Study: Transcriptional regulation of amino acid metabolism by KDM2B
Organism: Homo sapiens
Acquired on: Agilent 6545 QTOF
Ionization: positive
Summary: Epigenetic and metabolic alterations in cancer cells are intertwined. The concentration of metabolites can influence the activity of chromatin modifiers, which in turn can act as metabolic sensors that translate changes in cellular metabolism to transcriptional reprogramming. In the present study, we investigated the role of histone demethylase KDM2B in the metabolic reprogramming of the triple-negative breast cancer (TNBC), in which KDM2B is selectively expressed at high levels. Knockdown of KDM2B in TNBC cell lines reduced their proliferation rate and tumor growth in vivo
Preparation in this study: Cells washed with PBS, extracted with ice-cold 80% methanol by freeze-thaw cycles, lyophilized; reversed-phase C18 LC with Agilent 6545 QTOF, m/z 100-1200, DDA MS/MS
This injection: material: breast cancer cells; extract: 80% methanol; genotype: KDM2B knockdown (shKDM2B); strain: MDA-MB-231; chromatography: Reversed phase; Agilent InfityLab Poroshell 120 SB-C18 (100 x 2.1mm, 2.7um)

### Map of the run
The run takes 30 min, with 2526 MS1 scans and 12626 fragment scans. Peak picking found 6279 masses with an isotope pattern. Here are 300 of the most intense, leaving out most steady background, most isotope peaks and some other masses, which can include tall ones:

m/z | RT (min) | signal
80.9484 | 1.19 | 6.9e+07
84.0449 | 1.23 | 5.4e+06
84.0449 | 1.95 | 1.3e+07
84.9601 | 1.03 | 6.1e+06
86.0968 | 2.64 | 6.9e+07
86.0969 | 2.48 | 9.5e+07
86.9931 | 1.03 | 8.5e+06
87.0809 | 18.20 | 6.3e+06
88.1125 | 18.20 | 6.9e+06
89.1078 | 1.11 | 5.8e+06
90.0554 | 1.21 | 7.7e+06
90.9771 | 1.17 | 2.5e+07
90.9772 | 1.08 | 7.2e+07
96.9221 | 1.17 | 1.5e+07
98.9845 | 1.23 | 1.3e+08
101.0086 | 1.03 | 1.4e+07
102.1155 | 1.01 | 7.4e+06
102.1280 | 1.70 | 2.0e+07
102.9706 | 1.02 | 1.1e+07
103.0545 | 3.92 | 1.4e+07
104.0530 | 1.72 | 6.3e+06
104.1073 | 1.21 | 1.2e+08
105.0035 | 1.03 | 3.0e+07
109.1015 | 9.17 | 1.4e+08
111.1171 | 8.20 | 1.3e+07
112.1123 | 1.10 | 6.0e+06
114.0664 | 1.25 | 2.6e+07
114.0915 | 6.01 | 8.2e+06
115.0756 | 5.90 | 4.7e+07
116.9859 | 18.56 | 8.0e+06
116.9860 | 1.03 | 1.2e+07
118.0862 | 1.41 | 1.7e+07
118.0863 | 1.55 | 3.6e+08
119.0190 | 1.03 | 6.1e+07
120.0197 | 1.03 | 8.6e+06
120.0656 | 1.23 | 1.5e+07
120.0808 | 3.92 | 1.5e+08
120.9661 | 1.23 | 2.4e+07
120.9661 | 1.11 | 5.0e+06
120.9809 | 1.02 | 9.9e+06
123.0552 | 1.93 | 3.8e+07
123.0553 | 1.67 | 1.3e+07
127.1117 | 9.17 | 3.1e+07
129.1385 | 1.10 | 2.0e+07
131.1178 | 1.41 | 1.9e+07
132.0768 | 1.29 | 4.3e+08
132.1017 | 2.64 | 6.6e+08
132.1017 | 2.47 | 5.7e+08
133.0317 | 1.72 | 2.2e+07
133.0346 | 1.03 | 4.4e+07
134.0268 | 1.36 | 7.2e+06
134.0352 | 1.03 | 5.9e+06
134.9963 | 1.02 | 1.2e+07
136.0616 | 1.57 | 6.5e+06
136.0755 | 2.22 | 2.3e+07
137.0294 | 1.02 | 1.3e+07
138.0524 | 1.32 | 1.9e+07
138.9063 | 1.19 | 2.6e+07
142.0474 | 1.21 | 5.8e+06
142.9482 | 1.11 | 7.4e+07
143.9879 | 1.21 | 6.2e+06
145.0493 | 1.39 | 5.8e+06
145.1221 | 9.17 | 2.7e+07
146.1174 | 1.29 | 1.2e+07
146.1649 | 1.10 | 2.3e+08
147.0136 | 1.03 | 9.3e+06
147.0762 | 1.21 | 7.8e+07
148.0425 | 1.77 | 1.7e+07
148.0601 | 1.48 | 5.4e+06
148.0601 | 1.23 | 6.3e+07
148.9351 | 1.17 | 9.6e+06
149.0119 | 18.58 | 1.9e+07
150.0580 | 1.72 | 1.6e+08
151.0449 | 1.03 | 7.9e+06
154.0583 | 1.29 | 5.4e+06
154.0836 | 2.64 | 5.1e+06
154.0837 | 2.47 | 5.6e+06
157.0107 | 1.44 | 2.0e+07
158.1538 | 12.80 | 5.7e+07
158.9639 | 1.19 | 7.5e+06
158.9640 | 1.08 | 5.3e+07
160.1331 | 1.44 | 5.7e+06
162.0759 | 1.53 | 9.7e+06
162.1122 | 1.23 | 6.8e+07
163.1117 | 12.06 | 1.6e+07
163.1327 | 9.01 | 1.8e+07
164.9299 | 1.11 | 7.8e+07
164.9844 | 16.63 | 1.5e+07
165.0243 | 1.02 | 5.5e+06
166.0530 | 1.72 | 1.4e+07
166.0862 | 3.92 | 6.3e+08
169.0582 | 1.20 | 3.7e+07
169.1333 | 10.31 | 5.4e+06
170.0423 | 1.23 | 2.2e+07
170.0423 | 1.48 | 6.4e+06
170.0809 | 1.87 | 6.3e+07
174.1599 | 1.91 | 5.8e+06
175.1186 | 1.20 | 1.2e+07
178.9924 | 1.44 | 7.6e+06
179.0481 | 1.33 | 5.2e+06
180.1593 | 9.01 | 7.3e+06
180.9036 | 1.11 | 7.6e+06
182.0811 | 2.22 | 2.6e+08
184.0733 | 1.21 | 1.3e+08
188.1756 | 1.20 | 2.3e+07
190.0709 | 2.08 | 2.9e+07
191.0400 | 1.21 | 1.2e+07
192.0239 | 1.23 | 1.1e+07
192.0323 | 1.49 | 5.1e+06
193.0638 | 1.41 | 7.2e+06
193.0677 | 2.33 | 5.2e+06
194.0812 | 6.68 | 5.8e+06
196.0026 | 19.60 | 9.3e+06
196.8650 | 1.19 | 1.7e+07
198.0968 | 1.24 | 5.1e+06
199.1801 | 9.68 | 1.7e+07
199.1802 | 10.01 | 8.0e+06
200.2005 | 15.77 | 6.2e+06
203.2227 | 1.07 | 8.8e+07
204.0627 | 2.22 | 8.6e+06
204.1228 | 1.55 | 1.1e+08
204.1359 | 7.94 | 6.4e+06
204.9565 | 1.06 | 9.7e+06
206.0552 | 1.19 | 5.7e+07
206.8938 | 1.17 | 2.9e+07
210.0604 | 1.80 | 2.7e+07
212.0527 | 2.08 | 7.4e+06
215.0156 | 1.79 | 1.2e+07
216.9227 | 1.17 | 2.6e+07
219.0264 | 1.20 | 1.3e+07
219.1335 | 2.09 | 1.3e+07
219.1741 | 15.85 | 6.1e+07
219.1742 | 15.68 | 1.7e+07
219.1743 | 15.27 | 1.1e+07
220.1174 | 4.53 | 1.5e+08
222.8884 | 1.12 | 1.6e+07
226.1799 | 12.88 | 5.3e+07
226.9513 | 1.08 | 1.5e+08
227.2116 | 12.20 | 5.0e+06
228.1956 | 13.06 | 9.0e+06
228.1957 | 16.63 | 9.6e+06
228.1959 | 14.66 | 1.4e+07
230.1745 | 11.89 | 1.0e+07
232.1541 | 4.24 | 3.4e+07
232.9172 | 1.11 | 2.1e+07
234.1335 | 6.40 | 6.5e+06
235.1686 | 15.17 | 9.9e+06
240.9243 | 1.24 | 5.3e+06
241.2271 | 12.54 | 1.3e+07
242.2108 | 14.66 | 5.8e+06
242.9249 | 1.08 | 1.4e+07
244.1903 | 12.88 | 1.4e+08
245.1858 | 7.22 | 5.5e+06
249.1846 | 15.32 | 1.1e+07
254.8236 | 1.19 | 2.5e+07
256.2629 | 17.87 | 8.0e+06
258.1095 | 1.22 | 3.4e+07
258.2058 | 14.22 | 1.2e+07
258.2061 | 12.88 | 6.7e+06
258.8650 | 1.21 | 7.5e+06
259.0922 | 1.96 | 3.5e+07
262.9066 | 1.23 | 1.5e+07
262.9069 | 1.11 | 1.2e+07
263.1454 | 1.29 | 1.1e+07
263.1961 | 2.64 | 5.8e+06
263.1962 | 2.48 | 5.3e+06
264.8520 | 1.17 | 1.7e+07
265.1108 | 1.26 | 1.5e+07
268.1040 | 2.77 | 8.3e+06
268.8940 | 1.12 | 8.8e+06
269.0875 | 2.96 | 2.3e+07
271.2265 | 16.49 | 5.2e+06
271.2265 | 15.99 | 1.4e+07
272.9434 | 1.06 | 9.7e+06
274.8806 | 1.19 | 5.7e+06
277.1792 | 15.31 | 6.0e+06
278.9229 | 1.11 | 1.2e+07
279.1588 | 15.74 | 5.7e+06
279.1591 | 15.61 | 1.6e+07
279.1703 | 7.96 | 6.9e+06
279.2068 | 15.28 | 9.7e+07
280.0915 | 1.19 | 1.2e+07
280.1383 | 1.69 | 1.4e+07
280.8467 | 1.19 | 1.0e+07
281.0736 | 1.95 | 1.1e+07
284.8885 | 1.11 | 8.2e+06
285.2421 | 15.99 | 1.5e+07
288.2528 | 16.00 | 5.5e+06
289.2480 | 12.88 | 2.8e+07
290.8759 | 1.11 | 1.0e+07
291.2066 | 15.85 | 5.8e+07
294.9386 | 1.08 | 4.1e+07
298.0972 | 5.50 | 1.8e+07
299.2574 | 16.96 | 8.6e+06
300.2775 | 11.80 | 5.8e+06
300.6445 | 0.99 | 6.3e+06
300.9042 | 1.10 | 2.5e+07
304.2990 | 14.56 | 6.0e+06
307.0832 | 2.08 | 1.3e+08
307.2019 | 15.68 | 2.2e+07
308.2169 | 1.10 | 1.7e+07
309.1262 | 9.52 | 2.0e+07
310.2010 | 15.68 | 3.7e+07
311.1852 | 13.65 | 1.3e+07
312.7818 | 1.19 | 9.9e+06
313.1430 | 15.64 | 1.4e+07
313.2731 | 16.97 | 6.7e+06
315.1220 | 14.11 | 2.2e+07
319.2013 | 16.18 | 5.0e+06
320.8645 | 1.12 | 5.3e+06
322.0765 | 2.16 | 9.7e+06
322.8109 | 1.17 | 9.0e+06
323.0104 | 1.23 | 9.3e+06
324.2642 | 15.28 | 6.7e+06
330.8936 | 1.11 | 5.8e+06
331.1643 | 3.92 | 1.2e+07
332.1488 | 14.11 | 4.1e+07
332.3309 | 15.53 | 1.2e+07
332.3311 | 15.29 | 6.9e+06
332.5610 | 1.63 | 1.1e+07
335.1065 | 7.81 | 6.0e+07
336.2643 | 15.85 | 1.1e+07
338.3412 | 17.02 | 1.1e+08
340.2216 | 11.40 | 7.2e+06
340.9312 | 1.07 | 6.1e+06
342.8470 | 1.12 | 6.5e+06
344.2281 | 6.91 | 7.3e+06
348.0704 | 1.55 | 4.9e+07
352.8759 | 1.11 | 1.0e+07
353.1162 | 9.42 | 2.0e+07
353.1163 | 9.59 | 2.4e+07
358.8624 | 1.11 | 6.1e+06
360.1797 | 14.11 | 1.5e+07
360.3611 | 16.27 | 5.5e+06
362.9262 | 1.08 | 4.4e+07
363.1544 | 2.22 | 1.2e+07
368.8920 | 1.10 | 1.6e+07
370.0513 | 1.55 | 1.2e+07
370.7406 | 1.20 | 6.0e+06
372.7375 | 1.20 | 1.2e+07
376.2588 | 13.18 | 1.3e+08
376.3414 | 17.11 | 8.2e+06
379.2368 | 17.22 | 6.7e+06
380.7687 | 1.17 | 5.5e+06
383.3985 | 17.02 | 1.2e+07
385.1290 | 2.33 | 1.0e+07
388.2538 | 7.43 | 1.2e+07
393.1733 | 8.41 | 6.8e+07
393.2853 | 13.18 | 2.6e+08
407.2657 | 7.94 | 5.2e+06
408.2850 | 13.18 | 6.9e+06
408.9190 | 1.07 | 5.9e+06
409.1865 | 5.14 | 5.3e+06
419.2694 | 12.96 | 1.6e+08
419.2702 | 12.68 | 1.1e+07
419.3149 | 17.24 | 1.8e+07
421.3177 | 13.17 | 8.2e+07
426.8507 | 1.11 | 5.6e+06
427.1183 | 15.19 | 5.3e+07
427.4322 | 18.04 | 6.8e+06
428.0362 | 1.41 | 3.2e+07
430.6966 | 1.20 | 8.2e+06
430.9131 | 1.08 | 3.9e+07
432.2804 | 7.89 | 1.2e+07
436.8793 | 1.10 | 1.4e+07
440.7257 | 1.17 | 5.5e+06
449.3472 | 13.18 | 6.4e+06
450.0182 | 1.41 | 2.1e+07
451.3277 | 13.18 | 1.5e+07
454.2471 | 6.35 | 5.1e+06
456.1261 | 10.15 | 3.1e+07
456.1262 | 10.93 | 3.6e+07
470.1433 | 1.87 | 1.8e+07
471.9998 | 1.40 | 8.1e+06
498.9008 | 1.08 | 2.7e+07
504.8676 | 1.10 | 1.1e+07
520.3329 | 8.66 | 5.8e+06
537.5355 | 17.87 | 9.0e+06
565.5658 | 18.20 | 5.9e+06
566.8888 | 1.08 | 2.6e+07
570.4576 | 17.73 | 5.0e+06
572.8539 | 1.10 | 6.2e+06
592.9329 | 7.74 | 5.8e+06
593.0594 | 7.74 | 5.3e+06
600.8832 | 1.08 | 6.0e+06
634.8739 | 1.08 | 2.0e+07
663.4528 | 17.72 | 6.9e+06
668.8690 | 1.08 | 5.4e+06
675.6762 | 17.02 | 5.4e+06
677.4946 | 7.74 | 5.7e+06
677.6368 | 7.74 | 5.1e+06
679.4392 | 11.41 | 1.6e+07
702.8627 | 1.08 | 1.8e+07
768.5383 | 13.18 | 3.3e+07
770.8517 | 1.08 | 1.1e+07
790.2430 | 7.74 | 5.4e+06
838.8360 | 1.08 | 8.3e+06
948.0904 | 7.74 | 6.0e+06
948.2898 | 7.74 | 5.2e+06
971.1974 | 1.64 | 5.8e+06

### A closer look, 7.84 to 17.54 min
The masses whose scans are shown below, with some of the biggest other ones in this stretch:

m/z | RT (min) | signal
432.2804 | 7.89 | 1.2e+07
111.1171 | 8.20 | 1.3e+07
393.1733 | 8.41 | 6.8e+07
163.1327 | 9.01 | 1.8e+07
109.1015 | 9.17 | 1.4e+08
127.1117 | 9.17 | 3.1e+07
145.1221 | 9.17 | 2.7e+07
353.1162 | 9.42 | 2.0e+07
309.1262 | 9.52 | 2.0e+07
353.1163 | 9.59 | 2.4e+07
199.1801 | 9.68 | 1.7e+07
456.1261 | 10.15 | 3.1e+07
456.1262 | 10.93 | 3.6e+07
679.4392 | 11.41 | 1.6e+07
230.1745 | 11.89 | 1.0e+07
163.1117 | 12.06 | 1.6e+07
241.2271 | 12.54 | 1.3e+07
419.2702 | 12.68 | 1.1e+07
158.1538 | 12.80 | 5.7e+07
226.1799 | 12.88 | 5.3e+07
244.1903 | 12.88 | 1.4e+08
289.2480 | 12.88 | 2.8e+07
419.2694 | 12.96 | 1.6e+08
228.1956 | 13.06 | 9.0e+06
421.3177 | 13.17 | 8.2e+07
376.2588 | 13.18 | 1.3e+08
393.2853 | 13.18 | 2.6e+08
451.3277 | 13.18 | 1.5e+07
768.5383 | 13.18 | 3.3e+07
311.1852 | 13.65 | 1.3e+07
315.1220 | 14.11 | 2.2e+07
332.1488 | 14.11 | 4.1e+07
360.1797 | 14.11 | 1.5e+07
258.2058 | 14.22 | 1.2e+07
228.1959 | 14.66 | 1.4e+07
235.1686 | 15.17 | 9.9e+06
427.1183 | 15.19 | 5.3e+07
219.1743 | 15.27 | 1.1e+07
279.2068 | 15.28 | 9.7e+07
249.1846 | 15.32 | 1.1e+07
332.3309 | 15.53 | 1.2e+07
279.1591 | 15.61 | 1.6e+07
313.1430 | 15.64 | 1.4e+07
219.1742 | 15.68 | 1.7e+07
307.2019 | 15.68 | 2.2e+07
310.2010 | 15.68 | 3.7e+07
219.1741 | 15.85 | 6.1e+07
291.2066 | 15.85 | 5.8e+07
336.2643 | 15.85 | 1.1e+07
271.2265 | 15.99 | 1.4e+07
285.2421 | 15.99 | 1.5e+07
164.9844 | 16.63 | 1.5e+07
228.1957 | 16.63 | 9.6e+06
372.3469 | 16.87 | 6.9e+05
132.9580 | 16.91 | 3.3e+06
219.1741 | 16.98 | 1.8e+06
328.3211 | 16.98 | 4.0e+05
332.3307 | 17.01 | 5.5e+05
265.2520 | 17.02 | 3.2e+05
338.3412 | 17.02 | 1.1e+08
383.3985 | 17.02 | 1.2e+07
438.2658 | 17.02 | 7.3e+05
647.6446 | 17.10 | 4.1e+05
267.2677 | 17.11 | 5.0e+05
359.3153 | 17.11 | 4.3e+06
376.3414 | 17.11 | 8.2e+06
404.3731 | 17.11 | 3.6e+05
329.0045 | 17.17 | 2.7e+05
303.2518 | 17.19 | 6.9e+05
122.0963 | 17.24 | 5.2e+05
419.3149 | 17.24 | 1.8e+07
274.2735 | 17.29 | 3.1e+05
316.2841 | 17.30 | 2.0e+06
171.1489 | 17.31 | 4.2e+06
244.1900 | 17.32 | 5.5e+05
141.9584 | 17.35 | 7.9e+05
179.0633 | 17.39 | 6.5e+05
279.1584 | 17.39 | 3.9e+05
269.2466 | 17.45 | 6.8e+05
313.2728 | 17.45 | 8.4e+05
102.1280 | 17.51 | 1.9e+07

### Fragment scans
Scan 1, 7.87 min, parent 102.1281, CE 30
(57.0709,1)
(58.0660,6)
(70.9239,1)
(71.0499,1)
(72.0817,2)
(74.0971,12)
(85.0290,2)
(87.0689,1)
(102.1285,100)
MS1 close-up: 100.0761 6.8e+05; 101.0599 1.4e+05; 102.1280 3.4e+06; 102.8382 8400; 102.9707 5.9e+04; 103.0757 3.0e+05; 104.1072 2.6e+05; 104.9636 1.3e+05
Neutral losses: C2H4 to 74.0971. Low-mass fragments fit 74.0971 C4H12N+. Formula: undetermined. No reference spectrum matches.

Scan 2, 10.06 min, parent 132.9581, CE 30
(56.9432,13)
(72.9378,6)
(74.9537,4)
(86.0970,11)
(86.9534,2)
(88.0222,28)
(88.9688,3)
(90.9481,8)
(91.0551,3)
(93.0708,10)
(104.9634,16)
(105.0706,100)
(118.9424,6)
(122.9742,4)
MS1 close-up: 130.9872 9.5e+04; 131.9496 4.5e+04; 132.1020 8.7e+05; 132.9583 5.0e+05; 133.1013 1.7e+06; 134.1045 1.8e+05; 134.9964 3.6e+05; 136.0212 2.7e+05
Formula: undetermined. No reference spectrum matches. The spectrum may be mixed.

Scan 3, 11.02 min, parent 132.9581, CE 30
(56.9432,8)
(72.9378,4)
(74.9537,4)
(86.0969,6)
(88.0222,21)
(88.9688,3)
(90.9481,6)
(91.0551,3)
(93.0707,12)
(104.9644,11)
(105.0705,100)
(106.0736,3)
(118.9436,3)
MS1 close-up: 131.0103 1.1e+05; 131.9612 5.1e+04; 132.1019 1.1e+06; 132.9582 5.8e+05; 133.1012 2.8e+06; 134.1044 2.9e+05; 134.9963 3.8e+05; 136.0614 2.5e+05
Formula: undetermined. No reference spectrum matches. The spectrum may be mixed.

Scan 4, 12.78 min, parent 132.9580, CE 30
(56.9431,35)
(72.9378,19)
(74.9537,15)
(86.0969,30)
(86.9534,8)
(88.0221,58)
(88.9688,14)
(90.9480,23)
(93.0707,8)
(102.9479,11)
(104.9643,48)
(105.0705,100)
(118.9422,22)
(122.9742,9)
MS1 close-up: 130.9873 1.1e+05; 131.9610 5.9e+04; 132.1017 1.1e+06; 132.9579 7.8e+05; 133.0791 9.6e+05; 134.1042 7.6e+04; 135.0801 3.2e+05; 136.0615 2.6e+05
Likely inorganic or metal-containing ion. A better scan would help confirm this. Confidence 0.78. The spectrum may be mixed.

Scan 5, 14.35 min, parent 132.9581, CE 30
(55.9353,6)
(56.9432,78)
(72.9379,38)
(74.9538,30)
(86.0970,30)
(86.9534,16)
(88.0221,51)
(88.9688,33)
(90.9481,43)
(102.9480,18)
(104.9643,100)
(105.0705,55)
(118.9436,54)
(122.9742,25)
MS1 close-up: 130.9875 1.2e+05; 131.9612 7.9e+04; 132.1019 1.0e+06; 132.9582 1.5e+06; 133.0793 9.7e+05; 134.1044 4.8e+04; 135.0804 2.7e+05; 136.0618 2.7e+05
Likely inorganic or metal-containing ion. Confidence 0.80.

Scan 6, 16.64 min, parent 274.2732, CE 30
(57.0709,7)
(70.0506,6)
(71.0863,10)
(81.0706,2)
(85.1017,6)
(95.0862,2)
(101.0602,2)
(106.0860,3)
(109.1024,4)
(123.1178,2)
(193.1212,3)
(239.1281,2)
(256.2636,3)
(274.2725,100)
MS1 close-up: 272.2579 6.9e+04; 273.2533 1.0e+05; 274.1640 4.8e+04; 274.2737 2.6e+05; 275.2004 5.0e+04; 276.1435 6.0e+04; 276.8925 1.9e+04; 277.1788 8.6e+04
Neutral losses: H2O to 256.2636. Low-mass fragments fit 85.1017 C6H13+, 71.0863 C5H11+. Formula: undetermined. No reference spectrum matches.

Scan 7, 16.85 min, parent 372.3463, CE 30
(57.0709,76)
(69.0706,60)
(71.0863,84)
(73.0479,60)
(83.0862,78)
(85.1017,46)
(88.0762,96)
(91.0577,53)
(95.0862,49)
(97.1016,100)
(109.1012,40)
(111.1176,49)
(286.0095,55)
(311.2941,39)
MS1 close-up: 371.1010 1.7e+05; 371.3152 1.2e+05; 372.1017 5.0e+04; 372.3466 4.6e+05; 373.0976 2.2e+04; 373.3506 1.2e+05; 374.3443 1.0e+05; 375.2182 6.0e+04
Ion formula probably C22H46NO3+. Confidence 0.61.
Peak formulas, by exact mass: m/z 57.0709 C4H9+ | m/z 69.0706 C5H9+ | m/z 71.0863 C5H11+ | m/z 83.0862 C6H11+ | m/z 85.1017 C6H13+ | m/z 95.0862 C7H11+ | m/z 97.1016 C7H13+ | m/z 109.1012 C8H13+ | m/z 111.1176 C8H15+

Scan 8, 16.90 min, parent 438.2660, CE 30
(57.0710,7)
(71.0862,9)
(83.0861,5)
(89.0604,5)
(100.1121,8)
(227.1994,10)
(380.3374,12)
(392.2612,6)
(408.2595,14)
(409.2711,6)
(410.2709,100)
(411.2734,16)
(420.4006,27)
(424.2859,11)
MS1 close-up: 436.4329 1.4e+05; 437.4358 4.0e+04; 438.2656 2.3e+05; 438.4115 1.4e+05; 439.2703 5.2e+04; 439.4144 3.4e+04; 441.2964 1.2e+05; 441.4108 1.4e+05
Low-mass fragments fit 100.1121 C6H14N+, 89.0604 C4H9O2+, 71.0862 C5H11+. Formula: undetermined. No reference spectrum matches.

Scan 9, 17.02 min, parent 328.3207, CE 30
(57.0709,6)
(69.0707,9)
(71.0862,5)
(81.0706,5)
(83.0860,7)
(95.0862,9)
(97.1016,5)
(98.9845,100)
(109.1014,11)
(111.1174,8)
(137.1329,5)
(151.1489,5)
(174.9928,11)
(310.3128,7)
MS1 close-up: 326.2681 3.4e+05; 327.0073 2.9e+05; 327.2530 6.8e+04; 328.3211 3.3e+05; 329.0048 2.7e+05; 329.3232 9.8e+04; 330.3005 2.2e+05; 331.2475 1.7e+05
Composition C20H42NO2+; not identified further. Some main peaks are unassigned, so the spectrum may be mixed.

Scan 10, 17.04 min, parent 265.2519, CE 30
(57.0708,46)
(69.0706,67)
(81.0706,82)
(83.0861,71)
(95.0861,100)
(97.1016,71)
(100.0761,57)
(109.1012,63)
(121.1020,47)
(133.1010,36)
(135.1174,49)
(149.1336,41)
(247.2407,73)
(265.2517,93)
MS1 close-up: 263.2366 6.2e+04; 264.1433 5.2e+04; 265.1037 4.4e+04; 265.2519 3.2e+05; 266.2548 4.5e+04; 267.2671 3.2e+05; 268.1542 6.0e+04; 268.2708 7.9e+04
Low-mass fragments fit 149.1336 C11H17+, 135.1174 C10H15+, 121.1020 C9H13+, 109.1012 C8H13+, 97.1016 C7H13+, 95.0861 C7H11+, 83.0861 C6H11+, 81.0706 C6H9+, 69.0706 C5H9+. Formula: undetermined. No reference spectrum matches.

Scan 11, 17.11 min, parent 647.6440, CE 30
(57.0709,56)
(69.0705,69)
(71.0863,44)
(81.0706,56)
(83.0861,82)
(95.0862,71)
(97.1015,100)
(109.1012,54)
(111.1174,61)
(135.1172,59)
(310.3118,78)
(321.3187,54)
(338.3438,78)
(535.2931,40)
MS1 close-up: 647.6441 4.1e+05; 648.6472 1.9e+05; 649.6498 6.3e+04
Candidate ion formulas, none certain: C42H83N2O2+ 0.54. Assuming C42H83N2O2+: peaks explained: 338.3438 C22H44NO+, 310.3118 C20H40NO+, 135.1172 C10H15+, 111.1174 C8H15+, 109.1012 C8H13+, 97.1015 C7H13+, 95.0862 C7H11+, 83.0861 C6H11+, 81.0706 C6H9+, 71.0863 C5H11+, 69.0705 C5H9+, 57.0709 C4H9+. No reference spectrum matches.

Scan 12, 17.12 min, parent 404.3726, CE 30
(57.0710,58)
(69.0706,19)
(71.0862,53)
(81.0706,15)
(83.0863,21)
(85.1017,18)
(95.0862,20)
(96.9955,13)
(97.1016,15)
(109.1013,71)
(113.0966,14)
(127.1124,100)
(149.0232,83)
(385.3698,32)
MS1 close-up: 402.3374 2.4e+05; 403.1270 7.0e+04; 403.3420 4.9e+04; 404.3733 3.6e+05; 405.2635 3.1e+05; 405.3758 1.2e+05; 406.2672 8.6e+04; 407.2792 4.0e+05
C23H50NO4+; most likely C23H46O4 as [M+NH4]+. No structure assigned. Confidence 0.77.
Peak formulas, by exact mass: m/z 57.0710 C4H9+ | m/z 69.0706 C5H9+ | m/z 71.0862 C5H11+ | m/z 81.0706 C6H9+ | m/z 83.0863 C6H11+ | m/z 85.1017 C6H13+ | m/z 95.0862 C7H11+ | m/z 97.1016 C7H13+ | m/z 109.1013 C8H13+ | m/z 113.0966 C7H13O+ | m/z 127.1124 C8H15O+

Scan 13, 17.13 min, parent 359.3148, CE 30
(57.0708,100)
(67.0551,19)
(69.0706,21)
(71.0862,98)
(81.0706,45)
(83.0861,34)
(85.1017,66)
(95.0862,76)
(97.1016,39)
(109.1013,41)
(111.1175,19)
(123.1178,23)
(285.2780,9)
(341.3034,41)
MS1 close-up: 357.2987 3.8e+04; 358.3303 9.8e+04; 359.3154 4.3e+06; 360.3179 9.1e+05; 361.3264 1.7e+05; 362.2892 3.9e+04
[M+H]+ of MG 18:0, C21H42O4; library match, given at the level the spectrum supports. Compound class: monoacylglycerol.
Peak formulas, by exact mass: m/z 57.0708 C4H9+ | m/z 67.0551 C5H7+ | m/z 69.0706 C5H9+ | m/z 71.0862 C5H11+ | m/z 81.0706 C6H9+ | m/z 83.0861 C6H11+ | m/z 85.1017 C6H13+ | m/z 95.0862 C7H11+ | m/z 97.1016 C7H13+ | m/z 109.1013 C8H13+ | m/z 111.1175 C8H15+ | m/z 123.1178 C9H15+

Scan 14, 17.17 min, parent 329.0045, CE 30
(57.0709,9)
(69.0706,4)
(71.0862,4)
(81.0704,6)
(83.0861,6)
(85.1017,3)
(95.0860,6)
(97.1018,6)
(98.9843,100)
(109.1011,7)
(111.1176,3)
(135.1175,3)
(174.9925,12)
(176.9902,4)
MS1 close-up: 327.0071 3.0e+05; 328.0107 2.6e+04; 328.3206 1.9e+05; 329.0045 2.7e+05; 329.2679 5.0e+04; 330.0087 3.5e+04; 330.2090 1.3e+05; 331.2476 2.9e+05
Low-mass fragments fit 109.1011 C8H13+, 97.1018 C7H13+, 95.0860 C7H11+, 83.0861 C6H11+, 81.0704 C6H9+. Formula: undetermined. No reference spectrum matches.

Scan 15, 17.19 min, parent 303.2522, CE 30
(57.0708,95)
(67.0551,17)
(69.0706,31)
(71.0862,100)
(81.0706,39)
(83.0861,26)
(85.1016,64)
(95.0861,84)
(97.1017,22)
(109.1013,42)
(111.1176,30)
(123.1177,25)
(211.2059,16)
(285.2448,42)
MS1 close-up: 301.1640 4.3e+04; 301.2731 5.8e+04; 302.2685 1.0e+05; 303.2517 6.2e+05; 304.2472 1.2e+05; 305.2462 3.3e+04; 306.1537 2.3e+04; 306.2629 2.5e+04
C17H35O4+; most likely C17H34O4 as [M+H]+. No structure assigned. Confidence 0.99. Class: Glycerolipids.
Peak formulas, by exact mass: m/z 57.0708 C4H9+ | m/z 67.0551 C5H7+ | m/z 69.0706 C5H9+ | m/z 71.0862 C5H11+ | m/z 81.0706 C6H9+ | m/z 83.0861 C6H11+ | m/z 85.1016 C6H13+ | m/z 95.0861 C7H11+ | m/z 97.1017 C7H13+ | m/z 109.1013 C8H13+ | m/z 111.1176 C8H15+ | m/z 123.1177 C9H15+ | m/z 211.2059 C14H27O+ (loss of C3H8O3)

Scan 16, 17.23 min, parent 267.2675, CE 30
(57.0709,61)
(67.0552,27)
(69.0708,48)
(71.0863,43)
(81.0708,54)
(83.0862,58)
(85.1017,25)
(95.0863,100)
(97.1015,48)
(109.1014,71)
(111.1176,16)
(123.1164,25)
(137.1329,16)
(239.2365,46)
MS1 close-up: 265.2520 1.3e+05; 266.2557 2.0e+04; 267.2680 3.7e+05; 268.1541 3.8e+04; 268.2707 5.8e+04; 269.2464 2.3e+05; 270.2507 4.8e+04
A weak lead: FOH 18:2, C18H34O, [M+H]+. Confidence 0.52.
Peak formulas, by exact mass: m/z 57.0709 C4H9+ | m/z 67.0552 C5H7+ | m/z 69.0708 C5H9+ | m/z 71.0863 C5H11+ | m/z 81.0708 C6H9+ | m/z 83.0862 C6H11+ | m/z 85.1017 C6H13+ | m/z 95.0863 C7H11+ | m/z 97.1015 C7H13+ | m/z 109.1014 C8H13+ | m/z 111.1176 C8H15+ | m/z 123.1164 C9H15+ | m/z 137.1329 C10H17+

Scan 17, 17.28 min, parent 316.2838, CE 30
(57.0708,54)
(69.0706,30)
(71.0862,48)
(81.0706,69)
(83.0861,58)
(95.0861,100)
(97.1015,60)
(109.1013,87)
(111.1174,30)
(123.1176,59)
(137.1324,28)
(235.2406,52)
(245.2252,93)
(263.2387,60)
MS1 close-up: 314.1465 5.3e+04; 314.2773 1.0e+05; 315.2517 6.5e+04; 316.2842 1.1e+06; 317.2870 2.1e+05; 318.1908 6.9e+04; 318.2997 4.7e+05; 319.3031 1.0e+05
C18H38NO3+; most likely C18H34O3 as [M+NH4]+. No structure assigned. Confidence 0.78.
Peak formulas, by exact mass: m/z 57.0708 C4H9+ | m/z 69.0706 C5H9+ | m/z 71.0862 C5H11+ | m/z 81.0706 C6H9+ | m/z 83.0861 C6H11+ | m/z 95.0861 C7H11+ | m/z 97.1015 C7H13+ | m/z 109.1013 C8H13+ | m/z 111.1174 C8H15+ | m/z 123.1176 C9H15+ | m/z 137.1324 C10H17+ | m/z 263.2387 C18H31O+ (loss of 2 H2O + NH3)

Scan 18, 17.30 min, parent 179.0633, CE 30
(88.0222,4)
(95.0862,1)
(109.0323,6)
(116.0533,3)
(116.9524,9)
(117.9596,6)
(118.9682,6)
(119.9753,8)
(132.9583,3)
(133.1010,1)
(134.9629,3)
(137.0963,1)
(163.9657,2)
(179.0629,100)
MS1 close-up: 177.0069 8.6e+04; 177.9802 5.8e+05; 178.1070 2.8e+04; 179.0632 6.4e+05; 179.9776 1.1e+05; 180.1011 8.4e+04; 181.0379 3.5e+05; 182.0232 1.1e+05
Formula: undetermined. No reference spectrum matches.

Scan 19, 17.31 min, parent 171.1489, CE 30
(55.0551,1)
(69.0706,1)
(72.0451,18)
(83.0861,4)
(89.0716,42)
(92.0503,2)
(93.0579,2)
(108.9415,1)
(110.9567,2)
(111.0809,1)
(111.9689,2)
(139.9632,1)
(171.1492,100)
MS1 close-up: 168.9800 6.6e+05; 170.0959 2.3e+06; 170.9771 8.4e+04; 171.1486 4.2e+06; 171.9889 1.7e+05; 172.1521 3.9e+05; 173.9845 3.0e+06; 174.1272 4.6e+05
Tentatively 3-Cyclohexyl-1,1-dimethylurea, CN(C)C(=O)NC1CCCCC1 (C9H18N2O, [M+H]+). Confidence 0.65.
Peak formulas, by exact mass: m/z 72.0451 C3H6NO+ (loss of C6H13N) | m/z 83.0861 C6H11+ (loss of C3H8N2O) | m/z 89.0716 C3H9N2O+ (loss of C6H10) | m/z 92.0503 C6H6N+ | m/z 171.1492 C9H19N2O+ precursor
Chance of each structure for C9H18N2O [M+H]+: 0.65 3-Cyclohexyl-1,1-dimethylurea, CN(C)C(=O)NC1CCCCC1 | 0.35 something else

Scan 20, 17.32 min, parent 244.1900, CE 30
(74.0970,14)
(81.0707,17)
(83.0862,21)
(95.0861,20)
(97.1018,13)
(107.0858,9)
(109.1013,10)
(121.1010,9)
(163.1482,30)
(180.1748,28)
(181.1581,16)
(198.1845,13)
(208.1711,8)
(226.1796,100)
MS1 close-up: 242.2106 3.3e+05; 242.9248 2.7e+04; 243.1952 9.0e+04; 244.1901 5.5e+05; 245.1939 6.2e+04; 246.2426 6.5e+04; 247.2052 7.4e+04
C13H26NO3+; most likely C13H25NO3 as [M+H]+. No structure assigned. Confidence 0.96. Class: Fatty Acyls.
Peak formulas, by exact mass: m/z 74.0970 C4H12N+ | m/z 81.0707 C6H9+ | m/z 83.0862 C6H11+ | m/z 95.0861 C7H11+ | m/z 97.1018 C7H13+ | m/z 107.0858 C8H11+ | m/z 109.1013 C8H13+ | m/z 121.1010 C9H13+ | m/z 163.1482 C12H19+ | m/z 180.1748 C12H22N+ (loss of CH2O2 + H2O) | m/z 208.1711 C13H22NO+ (loss of 2 H2O)
Chance of each structure for C13H25NO3 [M+H]+: 0.21 13-amino-13-oxotridecanoic acid, NC(=O)CCCCCCCCCCCC(=O)O (in silico) | 0.79 something else

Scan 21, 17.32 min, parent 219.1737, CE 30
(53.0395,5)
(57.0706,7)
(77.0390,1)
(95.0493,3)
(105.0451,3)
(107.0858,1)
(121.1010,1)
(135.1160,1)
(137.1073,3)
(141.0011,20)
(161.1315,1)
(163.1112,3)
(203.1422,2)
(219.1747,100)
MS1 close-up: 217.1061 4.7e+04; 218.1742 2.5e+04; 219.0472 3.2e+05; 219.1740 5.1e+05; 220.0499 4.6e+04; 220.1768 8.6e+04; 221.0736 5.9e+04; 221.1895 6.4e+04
Ion formula probably C15H23O+.

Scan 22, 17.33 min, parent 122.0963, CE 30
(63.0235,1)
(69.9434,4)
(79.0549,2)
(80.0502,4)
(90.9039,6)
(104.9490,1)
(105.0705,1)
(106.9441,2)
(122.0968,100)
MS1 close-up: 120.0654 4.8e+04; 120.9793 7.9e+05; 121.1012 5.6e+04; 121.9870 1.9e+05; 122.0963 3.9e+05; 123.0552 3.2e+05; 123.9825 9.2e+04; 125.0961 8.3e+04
Composition C8H12N+; not identified further. A better scan would help confirm this.

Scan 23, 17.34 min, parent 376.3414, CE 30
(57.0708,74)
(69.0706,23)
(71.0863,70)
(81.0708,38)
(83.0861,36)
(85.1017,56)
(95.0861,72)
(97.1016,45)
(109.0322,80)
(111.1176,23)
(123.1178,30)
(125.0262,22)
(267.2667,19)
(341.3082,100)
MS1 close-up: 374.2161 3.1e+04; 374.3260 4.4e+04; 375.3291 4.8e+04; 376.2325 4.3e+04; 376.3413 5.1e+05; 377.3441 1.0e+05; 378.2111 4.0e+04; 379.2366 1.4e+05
This mass peaks at the same time as that of scan 13, and together they fit one molecule, C21H42O4, as [M+H]+ there and [M+NH4]+ here. The ion is then C21H46NO4+.
Peak formulas, by exact mass: m/z 57.0708 C4H9+ | m/z 69.0706 C5H9+ | m/z 71.0863 C5H11+ | m/z 81.0708 C6H9+ | m/z 83.0861 C6H11+ | m/z 85.1017 C6H13+ | m/z 95.0861 C7H11+ | m/z 97.1016 C7H13+ | m/z 111.1176 C8H15+ | m/z 123.1178 C9H15+

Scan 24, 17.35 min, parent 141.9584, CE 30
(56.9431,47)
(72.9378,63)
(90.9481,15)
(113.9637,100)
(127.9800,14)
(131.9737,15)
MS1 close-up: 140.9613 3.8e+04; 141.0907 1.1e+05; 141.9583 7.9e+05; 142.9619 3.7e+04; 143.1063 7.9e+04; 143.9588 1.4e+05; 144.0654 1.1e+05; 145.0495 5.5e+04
Likely inorganic or metal-containing ion. Confidence 0.80.

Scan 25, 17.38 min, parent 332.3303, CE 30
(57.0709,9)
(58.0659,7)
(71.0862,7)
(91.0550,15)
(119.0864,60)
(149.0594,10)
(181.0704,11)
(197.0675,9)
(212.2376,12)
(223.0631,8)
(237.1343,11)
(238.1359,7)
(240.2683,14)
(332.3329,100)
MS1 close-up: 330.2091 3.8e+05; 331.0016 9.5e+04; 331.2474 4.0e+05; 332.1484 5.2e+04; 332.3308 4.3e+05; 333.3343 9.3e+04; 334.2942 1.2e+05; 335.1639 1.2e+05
Composition C23H42N+; not identified further. Confidence 0.99.
Peak formulas, by exact mass: m/z 57.0709 C4H9+ | m/z 58.0659 C3H8N+ | m/z 71.0862 C5H11+ | m/z 91.0550 C7H7+ | m/z 119.0864 C9H11+ | m/z 212.2376 C14H30N+ | m/z 332.3329 C23H42N+ precursor

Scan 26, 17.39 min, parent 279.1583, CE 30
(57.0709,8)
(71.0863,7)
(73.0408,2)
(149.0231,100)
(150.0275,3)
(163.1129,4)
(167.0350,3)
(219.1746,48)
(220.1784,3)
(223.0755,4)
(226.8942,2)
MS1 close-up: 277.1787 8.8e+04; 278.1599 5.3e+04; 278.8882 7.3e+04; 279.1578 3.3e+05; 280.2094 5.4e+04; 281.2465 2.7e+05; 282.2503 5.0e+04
C16H23O4+; most likely C16H22O4 as [M+H]+. No structure assigned. Confidence 1.00. Class: Benzene and substituted derivatives.
Peak formulas, by exact mass: m/z 57.0709 C4H9+ | m/z 71.0863 C5H11+ | m/z 149.0231 C8H5O3+

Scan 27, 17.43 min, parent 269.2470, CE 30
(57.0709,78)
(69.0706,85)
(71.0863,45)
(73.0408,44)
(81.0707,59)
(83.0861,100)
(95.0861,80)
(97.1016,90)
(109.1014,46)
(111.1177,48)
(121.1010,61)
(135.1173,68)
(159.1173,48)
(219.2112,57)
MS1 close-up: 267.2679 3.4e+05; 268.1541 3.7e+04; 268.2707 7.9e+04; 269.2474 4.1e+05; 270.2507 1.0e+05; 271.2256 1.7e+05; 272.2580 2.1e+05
Composition C17H33O2+; not identified further. Confidence 1.00.
Peak formulas, by exact mass: m/z 57.0709 C4H9+ | m/z 69.0706 C5H9+ | m/z 71.0863 C5H11+ | m/z 81.0707 C6H9+ | m/z 83.0861 C6H11+ | m/z 95.0861 C7H11+ | m/z 97.1016 C7H13+ | m/z 109.1014 C8H13+ | m/z 111.1177 C8H15+ | m/z 121.1010 C9H13+ | m/z 135.1173 C10H15+ | m/z 219.2112 C16H27+

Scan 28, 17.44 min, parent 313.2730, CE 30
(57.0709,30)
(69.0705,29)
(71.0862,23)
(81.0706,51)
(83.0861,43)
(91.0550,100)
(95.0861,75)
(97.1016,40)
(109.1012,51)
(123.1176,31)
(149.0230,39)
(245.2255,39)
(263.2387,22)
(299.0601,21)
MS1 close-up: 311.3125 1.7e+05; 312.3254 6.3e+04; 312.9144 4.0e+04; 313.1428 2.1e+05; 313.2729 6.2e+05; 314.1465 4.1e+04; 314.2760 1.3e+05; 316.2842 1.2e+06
Composition C19H37O3+; not identified further. Confidence 1.00.
Peak formulas, by exact mass: m/z 57.0709 C4H9+ | m/z 69.0705 C5H9+ | m/z 71.0862 C5H11+ | m/z 81.0706 C6H9+ | m/z 83.0861 C6H11+ | m/z 91.0550 C7H7+ | m/z 95.0861 C7H11+ | m/z 97.1016 C7H13+ | m/z 109.1012 C8H13+ | m/z 123.1176 C9H15+ | m/z 263.2387 C18H31O+

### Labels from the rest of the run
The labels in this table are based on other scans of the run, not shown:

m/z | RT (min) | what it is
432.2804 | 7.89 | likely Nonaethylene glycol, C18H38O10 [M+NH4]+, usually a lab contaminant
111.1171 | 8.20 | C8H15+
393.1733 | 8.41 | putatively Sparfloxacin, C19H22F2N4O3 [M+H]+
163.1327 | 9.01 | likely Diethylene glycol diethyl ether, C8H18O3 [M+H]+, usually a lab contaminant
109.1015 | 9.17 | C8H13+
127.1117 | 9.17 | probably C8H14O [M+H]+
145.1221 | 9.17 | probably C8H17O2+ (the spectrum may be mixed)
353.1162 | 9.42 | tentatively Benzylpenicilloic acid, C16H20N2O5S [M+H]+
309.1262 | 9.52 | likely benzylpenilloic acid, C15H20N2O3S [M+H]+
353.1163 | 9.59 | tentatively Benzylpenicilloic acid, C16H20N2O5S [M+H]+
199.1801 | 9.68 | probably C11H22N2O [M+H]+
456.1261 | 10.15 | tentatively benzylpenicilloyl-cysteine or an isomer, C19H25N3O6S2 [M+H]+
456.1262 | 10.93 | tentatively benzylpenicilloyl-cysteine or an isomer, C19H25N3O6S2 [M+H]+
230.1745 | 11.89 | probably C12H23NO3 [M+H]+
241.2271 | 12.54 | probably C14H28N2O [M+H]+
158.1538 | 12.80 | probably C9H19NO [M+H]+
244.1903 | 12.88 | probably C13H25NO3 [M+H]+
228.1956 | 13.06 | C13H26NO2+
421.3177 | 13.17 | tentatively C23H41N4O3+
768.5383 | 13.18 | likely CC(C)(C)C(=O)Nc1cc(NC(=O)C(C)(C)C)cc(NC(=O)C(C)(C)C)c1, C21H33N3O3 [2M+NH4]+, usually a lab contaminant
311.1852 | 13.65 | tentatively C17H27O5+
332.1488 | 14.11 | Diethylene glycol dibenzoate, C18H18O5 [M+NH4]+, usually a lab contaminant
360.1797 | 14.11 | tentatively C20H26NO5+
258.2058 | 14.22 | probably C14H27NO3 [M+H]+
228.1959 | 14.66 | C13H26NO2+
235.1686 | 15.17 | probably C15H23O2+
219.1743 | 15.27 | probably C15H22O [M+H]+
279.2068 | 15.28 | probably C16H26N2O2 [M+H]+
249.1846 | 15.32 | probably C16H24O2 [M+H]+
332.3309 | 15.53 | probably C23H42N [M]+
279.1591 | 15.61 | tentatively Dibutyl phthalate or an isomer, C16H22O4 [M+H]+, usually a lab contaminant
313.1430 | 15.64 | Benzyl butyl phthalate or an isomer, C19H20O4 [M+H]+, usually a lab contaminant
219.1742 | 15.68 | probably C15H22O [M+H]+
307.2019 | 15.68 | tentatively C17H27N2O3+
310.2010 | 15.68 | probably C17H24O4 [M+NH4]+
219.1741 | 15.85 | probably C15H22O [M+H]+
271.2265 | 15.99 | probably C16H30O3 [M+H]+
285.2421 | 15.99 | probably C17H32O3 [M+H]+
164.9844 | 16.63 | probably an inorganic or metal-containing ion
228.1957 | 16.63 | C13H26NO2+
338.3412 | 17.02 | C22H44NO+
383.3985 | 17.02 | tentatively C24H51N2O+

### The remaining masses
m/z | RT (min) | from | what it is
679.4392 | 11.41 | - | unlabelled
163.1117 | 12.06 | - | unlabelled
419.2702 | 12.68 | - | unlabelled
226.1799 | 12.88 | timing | probably [M+H-H2O]+ of the molecule that gives 244.1903 (C13H25NO3)
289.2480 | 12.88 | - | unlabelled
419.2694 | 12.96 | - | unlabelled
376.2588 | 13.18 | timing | probably [M+H]+ of the molecule that gives 768.5383 (C21H33N3O3), usually a lab contaminant
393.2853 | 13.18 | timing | probably [M+NH4]+ of the molecule that gives 768.5383 (C21H33N3O3), usually a lab contaminant
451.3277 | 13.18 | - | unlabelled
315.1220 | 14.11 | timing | probably [M+H]+ of the molecule that gives 332.1488 (Diethylene glycol dibenzoate), usually a lab contaminant
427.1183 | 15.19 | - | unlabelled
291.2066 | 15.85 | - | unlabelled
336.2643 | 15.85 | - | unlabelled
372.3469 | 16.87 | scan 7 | tentatively C22H46NO3+
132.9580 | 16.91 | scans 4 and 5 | probably an inorganic or metal-containing ion
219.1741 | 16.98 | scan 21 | tentatively C15H23O+
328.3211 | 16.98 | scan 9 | probably C20H42NO2+ (the spectrum may be mixed)
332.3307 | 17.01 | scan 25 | C23H42N+
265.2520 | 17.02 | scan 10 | unlabelled
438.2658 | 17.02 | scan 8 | unlabelled
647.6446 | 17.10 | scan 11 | unlabelled
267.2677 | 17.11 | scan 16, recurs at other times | tentatively FOH 18:2, C18H34O [M+H]+ (perhaps background, or a peak's tail)
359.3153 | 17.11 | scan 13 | putatively MG 18:0, C21H42O4 [M+H]+
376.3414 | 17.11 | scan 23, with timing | probably [M+NH4]+ of the molecule that gives 359.3153 (putatively MG 18:0)
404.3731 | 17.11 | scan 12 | probably C23H46O4 [M+NH4]+
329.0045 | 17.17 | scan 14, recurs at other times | unlabelled (perhaps background, or a peak's tail)
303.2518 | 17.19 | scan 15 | probably C17H34O4 [M+H]+
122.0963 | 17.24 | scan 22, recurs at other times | probably C8H12N+ (perhaps background, or a peak's tail)
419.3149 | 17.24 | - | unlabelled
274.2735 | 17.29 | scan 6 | unlabelled
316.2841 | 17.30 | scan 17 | probably C18H34O3 [M+NH4]+
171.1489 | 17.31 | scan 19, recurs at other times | tentatively 3-Cyclohexyl-1,1-dimethylurea, C9H18N2O [M+H]+ (perhaps background, or a peak's tail)
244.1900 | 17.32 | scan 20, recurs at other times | probably C13H25NO3 [M+H]+ (perhaps background, or a peak's tail)
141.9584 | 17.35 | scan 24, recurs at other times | probably an inorganic or metal-containing ion (perhaps background, or a peak's tail)
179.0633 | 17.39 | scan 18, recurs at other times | unlabelled (perhaps background, or a peak's tail)
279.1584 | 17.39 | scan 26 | probably C16H22O4 [M+H]+
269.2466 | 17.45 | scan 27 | C17H33O2+
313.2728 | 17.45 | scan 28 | C19H37O3+
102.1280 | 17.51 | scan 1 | unlabelled

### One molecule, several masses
- At 12.88 min, 2 masses probably come from one molecule, C13H25NO3: 244.1903 [M+H]+ and 226.1799 [M+H-H2O]+.
- At 13.18 min, 3 masses probably come from one molecule, likely CC(C)(C)C(=O)Nc1cc(NC(=O)C(C)(C)C)cc(NC(=O)C(C)(C)C)c1 (C21H33N3O3), usually a lab contaminant: 768.5383 [2M+NH4]+, 376.2588 [M+H]+ and 393.2853 [M+NH4]+.
- At 14.11 min, 2 masses probably come from one molecule, Diethylene glycol dibenzoate (C18H18O5), usually a lab contaminant: 332.1488 [M+NH4]+ and 315.1220 [M+H]+.
- At 17.11 min, 2 masses probably come from one molecule, putatively MG 18:0 (C21H42O4): 359.3153 [M+H]+ and 376.3414 [M+NH4]+.